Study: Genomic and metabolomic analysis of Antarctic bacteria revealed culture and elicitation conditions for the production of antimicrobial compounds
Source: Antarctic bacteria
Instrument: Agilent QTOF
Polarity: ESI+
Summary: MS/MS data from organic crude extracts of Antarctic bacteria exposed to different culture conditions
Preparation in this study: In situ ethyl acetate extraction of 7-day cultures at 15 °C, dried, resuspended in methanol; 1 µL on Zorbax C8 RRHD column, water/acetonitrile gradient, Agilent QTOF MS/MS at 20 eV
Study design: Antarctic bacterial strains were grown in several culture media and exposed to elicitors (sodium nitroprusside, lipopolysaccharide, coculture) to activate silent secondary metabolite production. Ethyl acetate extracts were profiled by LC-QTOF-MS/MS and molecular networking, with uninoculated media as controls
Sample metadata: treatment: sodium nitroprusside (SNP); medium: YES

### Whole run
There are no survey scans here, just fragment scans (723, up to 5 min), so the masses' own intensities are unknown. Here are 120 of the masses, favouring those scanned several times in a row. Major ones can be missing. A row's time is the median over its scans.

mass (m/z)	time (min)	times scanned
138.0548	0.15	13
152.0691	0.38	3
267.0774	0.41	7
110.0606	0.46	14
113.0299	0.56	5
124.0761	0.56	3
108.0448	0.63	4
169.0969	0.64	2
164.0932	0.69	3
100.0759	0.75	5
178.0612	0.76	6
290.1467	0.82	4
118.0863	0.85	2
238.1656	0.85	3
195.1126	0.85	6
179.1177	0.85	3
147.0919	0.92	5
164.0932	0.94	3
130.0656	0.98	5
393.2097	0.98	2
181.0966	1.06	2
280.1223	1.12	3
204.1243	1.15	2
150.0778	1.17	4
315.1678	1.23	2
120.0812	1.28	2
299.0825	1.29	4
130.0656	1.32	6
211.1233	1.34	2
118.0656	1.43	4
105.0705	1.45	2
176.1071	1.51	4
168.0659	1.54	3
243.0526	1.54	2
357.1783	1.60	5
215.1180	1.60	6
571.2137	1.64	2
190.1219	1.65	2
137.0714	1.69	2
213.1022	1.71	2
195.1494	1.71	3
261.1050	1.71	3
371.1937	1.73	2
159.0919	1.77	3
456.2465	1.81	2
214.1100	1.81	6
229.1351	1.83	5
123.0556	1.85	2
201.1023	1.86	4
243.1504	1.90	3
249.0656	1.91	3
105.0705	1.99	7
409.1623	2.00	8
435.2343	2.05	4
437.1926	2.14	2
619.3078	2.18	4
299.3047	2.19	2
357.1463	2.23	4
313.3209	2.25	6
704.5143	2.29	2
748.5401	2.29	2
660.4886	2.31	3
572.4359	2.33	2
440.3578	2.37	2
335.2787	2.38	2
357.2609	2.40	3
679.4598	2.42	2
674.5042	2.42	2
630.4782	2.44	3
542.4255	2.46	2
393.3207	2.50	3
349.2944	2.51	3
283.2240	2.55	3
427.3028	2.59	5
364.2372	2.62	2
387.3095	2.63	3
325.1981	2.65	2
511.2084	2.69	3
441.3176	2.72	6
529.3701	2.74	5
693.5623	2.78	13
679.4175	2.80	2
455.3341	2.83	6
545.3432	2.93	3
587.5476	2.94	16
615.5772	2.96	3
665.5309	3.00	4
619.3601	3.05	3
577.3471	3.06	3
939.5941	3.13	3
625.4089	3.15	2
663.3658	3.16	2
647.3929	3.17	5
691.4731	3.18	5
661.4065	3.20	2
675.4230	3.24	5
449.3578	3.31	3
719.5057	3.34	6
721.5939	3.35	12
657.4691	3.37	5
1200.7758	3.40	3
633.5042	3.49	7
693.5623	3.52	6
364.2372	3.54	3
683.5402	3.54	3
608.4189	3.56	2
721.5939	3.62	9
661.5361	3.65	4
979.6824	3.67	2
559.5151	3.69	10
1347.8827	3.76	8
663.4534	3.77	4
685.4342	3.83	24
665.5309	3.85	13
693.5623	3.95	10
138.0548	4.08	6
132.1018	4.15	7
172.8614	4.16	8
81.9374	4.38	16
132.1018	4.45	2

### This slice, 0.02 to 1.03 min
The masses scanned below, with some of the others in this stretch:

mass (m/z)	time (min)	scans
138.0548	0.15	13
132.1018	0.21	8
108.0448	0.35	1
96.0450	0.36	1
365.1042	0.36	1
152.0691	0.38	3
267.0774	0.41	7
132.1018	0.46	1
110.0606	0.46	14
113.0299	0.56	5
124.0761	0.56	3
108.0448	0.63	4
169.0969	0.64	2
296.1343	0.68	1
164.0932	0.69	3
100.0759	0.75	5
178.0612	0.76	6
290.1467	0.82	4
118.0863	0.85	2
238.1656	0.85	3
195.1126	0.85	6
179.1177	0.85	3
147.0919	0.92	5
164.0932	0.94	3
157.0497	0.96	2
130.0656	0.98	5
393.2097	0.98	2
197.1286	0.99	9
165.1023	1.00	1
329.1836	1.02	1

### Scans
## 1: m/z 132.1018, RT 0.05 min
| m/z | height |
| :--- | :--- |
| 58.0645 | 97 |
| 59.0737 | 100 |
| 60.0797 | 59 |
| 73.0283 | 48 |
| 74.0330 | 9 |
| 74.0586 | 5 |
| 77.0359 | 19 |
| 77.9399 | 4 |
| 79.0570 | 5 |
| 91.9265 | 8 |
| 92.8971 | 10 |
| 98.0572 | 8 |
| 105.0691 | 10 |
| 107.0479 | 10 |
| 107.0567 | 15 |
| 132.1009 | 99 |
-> Likely formula C6H13NO2 ([M+H]+, ion C6H14NO2+). (p = 0.89).
Chance of each structure for C6H13NO2 [M+H]+:
  Beta-alanine betaine, C[N+](C)(C)CCC(=O)[O-] (55%)
  other (45%)
Assigned peaks:
  m/z 58.0645 C3H8N+ loss of C3H6O2
  m/z 60.0797 C3H10N+ loss of C3H4O2
  m/z 73.0283 C3H5O2+ loss of C3H9N
  m/z 74.0586 C3H8NO+ loss of C3H6O
  m/z 132.1009 precursor

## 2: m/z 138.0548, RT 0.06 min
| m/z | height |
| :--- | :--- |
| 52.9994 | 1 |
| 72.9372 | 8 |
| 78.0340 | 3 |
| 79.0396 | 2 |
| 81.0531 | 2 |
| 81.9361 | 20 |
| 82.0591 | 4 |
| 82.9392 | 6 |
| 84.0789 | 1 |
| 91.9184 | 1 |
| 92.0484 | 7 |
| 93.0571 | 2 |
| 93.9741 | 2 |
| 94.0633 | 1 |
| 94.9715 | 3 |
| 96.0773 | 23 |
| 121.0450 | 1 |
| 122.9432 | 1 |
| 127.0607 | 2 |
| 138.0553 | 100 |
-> The ion is C7H8NO2+.

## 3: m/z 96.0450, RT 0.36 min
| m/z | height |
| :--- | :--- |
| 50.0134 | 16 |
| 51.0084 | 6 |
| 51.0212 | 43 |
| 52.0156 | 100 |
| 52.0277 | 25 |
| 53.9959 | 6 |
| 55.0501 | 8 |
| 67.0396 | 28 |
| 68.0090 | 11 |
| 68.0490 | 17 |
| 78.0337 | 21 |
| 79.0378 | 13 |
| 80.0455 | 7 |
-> The ion is C5H6NO+. A better scan would help confirm this. Much of the strong signal is not assigned to this ion.

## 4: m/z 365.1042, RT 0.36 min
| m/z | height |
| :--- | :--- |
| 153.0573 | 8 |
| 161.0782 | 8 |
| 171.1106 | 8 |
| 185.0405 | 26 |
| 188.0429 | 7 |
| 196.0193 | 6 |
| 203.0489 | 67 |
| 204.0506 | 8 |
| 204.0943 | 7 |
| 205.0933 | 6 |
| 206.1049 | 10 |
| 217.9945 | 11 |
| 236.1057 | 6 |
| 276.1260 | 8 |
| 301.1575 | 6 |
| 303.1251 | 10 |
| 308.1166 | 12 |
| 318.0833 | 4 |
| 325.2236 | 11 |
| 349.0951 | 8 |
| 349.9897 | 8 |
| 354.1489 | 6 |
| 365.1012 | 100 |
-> The ion is C12H22NaO11+.

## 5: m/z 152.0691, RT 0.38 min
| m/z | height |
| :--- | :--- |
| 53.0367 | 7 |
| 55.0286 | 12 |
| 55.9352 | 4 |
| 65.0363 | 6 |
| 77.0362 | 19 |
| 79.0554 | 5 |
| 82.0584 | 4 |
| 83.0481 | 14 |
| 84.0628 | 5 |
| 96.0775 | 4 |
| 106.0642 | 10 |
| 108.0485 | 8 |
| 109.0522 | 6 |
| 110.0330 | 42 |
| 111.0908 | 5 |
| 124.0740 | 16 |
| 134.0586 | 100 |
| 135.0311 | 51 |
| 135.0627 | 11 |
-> The ion is C8H10NO2+. (p = 1.00).
Assigned peaks:
  m/z 79.0554 C6H7+ loss of C2H3NO2
  m/z 83.0481 C5H7O+ loss of C3H3NO
  m/z 106.0642 C7H8N+ loss of CH2O2
  m/z 124.0740 C7H10NO+ loss of CO
  m/z 134.0586 C8H8NO+ loss of H2O

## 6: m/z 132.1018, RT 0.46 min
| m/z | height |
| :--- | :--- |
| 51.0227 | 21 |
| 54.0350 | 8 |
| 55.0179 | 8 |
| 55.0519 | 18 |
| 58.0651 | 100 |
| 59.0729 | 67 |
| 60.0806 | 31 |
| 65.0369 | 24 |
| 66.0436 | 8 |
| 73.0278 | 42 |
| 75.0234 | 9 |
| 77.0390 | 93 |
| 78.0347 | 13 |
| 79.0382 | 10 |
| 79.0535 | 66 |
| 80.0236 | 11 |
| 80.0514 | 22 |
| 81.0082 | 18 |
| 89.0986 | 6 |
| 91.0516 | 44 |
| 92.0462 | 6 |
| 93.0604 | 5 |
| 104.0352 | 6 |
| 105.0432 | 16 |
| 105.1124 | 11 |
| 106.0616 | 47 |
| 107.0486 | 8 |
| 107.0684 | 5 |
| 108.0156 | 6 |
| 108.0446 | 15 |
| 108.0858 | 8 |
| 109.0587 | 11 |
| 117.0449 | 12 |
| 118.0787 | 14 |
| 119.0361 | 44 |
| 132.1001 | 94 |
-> The ion is C6H14NO2+.

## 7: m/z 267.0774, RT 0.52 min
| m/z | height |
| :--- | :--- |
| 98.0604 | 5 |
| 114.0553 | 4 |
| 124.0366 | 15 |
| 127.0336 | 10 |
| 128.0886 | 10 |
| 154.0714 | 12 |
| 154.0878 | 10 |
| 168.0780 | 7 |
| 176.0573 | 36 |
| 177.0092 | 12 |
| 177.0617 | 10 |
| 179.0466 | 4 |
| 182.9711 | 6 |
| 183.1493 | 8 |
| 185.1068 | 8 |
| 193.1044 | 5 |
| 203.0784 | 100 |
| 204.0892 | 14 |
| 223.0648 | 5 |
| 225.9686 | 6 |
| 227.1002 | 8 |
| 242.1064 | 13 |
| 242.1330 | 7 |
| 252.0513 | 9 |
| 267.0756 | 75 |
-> Tentative composition C10H16N2NaO3S+. A better scan would help confirm this. (p = 0.69).
Chance of each structure for C10H16N2O3S [M+Na]+:
  Cyclo(L-Pro-OMet), C[S+]([O-])CCC1NC(=O)C2CCCN2C1=O (26%)
  other (74%)
Assigned peaks:
  m/z 98.0604 C5H8NO+ loss of C5H8NNaO2S
  m/z 114.0553 C5H8NO2+ loss of C5H8NNaOS
  m/z 124.0366 C4H7NNaO2+ loss of C6H9NOS
  m/z 127.0336 C5H7N2S+ loss of C5H9NaO3
  m/z 177.0092 C6H6N2NaOS+ loss of C4H10O2
  m/z 179.0466 C5H11N2O3S+ loss of C5H5Na
  m/z 203.0784 C9H12N2NaO2+ loss of CH4OS
  m/z 267.0756 precursor

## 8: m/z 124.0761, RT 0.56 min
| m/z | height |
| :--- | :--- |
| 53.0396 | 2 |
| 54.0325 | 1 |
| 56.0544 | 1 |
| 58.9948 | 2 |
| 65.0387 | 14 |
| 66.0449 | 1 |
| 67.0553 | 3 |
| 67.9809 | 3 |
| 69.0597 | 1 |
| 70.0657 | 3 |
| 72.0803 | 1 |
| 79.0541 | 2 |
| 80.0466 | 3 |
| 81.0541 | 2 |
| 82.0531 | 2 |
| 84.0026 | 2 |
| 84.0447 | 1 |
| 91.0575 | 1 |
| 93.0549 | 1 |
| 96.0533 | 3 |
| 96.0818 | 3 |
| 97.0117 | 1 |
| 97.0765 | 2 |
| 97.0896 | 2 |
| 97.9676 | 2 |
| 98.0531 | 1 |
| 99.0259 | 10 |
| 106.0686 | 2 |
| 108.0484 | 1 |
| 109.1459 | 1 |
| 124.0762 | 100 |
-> Likely formula C7H9NO ([M+H]+, ion C7H10NO+).

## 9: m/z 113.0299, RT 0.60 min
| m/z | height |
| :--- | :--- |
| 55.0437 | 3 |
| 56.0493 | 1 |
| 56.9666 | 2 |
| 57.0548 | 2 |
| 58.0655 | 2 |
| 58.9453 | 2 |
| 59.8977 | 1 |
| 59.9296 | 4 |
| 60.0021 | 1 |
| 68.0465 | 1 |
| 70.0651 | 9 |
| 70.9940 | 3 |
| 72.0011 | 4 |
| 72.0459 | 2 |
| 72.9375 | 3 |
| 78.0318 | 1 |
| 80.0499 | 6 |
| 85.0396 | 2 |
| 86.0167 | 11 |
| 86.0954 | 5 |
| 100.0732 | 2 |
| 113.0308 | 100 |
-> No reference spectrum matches. No confident formula. Losses from the precursor: C4H8 to 56.9666. By mass alone: 80.0499 C5H6N+.

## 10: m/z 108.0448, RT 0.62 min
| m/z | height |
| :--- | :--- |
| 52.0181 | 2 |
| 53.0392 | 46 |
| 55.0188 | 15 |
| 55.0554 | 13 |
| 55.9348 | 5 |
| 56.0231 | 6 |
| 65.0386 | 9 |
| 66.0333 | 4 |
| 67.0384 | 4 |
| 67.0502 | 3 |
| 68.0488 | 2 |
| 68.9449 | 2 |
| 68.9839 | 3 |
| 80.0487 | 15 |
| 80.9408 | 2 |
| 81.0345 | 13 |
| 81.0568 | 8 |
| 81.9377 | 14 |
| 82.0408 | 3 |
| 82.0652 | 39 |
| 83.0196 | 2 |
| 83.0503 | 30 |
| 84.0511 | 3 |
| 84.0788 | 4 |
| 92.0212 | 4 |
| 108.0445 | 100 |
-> Tentative composition C6H6NO+. A better scan would help confirm this.

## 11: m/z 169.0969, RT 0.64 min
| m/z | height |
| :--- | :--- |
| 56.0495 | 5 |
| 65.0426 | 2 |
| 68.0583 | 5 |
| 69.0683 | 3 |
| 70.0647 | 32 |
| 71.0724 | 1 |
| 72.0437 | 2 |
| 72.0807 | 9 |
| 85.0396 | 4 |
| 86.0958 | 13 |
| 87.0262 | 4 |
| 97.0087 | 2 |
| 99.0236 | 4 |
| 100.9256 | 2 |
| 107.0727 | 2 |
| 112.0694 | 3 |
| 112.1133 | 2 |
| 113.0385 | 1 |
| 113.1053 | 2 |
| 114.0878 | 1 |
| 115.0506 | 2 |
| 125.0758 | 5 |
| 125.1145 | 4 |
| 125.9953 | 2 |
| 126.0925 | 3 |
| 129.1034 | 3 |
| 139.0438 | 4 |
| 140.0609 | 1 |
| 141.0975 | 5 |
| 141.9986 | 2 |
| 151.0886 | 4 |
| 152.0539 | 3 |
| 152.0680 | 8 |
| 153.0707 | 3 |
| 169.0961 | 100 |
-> Likely formula C8H12N2O2 ([M+H]+, ion C8H13N2O2+). (p = 0.85).
Chance of each structure for C8H12N2O2 [M+H]+:
  Cyclo(-Ala-Pro), CC1N=C(O)C2CCCN2C1=O (13%)
  other (87%)
Assigned peaks:
  m/z 56.0495 C3H6N+ loss of C5H7NO2
  m/z 69.0683 C5H9+ loss of C3H4N2O2
  m/z 70.0647 C4H8N+ loss of C4H5NO2
  m/z 72.0437 C3H6NO+ loss of C5H7NO
  m/z 72.0807 C4H10N+ loss of C4H3NO2
  m/z 85.0396 C3H5N2O+ loss of C5H8O
  m/z 86.0958 C5H12N+ loss of C3HNO2
  m/z 113.1053 C6H13N2+ loss of C2O2
  m/z 115.0506 C4H7N2O2+ loss of C4H6
  m/z 126.0925 C7H12NO+ loss of HNCO
  m/z 169.0961 precursor

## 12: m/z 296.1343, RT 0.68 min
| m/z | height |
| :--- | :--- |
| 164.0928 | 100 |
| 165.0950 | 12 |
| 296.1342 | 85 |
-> Tentatively n6-ethyladenosine, CCNc1ncnc2c1ncn2C1OC(CO)C(O)C1O or a related isomer (C12H17N5O4, [M+H]+). (p = 0.61).
Assigned peaks:
  m/z 164.0928 C7H10N5+ loss of C5H8O4
  m/z 296.1342 precursor

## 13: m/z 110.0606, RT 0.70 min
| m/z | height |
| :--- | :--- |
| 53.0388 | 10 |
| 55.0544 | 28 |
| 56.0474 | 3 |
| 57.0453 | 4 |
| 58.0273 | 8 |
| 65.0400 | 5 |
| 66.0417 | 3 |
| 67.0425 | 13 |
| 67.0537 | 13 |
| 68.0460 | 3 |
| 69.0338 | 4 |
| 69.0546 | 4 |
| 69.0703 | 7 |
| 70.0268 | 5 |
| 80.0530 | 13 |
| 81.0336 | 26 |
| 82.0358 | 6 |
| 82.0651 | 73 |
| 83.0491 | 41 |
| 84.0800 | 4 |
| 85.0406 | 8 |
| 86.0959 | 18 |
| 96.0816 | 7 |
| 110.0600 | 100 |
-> Likely formula C6H7NO ([M+H]+, ion C6H8NO+). A better scan would help confirm this. (p = 0.76).
Chance of each structure:
  2-Azabicyclo[2.1.1]hexane-1-carboxylic acid, O=C(O)C12CC(CN1)C2 as [M+H-H2O]+ (19%)
  2,3-dihydro-1H-furo[3,4-b]pyrrole, c1occ2c1CCN2 as [M+H]+ (4%)
  other (77%)
Assigned peaks:
  m/z 53.0388 C4H5+ loss of C2H3NO
  m/z 55.0544 C4H7+ loss of C2HNO
  m/z 58.0273 C2H4NO+ loss of C4H4
  m/z 67.0537 C5H7+ loss of HNCO
  m/z 69.0338 C4H5O+ loss of C2H3N
  m/z 81.0336 C5H5O+ loss of CH3N
  m/z 82.0651 C5H8N+ loss of CO
  m/z 83.0491 C5H7O+ loss of HCN
  m/z 110.0600 precursor

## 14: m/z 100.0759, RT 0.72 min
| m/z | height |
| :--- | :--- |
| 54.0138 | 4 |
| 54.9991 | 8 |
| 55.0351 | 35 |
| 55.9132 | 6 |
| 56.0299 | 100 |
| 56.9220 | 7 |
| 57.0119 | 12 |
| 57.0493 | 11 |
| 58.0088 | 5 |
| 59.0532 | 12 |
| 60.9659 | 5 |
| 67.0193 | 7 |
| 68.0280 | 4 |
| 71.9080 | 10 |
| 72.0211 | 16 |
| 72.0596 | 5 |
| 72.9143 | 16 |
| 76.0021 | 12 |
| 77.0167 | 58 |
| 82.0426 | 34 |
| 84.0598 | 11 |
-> The ion is C5H10NO+. A better scan would help confirm this. Much of the strong signal is not assigned to this ion.

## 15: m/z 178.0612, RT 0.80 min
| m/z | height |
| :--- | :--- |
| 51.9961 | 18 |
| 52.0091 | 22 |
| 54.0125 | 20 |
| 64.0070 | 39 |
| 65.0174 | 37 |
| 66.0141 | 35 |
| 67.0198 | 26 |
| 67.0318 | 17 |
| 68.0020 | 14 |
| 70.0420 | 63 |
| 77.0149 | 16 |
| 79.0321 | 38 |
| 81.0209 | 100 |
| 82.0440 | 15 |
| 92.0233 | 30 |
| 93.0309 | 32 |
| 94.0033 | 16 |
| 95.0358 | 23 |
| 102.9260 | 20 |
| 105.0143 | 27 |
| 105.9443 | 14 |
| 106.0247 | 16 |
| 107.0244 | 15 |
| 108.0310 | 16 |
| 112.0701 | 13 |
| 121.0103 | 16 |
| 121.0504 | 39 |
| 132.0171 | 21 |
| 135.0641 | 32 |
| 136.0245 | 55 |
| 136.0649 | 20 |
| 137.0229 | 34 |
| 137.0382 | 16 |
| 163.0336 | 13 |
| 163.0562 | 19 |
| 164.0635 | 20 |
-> Tentative composition C8H8N3O2+. A better scan would help confirm this. Much of the strong signal is not assigned to this ion.

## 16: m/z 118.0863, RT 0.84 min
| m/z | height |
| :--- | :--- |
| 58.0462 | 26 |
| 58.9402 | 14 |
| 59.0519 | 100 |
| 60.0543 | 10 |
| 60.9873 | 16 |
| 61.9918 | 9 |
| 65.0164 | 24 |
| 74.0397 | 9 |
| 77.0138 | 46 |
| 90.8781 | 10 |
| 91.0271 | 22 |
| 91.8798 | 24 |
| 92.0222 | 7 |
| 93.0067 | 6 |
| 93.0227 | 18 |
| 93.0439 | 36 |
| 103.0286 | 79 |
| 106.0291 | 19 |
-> Tentative composition C5H12NO2+.

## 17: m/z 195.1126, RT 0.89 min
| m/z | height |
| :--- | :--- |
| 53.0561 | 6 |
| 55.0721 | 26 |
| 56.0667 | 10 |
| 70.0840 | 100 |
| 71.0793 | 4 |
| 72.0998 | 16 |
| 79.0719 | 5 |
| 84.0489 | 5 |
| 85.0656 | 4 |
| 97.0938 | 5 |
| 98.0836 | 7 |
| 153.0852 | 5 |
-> Tentative composition C10H15N2O2+. A better scan would help confirm this. Much of the strong signal is not assigned to this ion.

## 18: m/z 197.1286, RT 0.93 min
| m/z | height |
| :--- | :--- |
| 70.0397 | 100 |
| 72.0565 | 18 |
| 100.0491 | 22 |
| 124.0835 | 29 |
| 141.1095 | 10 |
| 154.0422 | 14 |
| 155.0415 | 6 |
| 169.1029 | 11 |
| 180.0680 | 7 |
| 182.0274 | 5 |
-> The ion is C10H17N2O2+. (p = 1.00)

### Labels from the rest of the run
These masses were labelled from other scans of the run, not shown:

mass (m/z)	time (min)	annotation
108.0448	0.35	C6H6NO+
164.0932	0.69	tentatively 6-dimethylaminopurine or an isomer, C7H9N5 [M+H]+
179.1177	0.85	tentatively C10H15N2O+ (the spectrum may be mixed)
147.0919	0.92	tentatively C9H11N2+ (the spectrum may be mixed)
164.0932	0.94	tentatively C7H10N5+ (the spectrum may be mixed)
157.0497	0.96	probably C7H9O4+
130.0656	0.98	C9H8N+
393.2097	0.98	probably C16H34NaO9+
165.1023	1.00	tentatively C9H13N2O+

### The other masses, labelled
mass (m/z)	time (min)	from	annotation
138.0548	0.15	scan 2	probably C7H8NO2+
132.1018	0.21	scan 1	probably C6H13NO2 [M+H]+
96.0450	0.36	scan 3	probably C5H6NO+ (the spectrum may be mixed)
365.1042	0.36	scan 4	probably C12H22NaO11+
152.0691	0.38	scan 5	C8H10NO2+
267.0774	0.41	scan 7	tentatively C10H16N2NaO3S+
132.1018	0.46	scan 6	probably C6H14NO2+
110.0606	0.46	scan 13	probably C6H7NO [M+H]+
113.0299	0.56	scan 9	unknown
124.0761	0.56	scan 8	probably C7H9NO [M+H]+
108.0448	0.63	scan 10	tentatively C6H6NO+
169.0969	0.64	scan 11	probably C8H12N2O2 [M+H]+
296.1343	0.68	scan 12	tentatively n6-ethyladenosine or an isomer, C12H17N5O4 [M+H]+
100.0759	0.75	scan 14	probably C5H10NO+ (the spectrum may be mixed)
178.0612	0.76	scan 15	tentatively C8H8N3O2+ (the spectrum may be mixed)
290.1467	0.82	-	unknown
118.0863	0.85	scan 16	tentatively C5H12NO2+
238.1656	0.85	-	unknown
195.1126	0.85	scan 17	tentatively C10H15N2O2+ (the spectrum may be mixed)
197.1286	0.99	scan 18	C10H17N2O2+
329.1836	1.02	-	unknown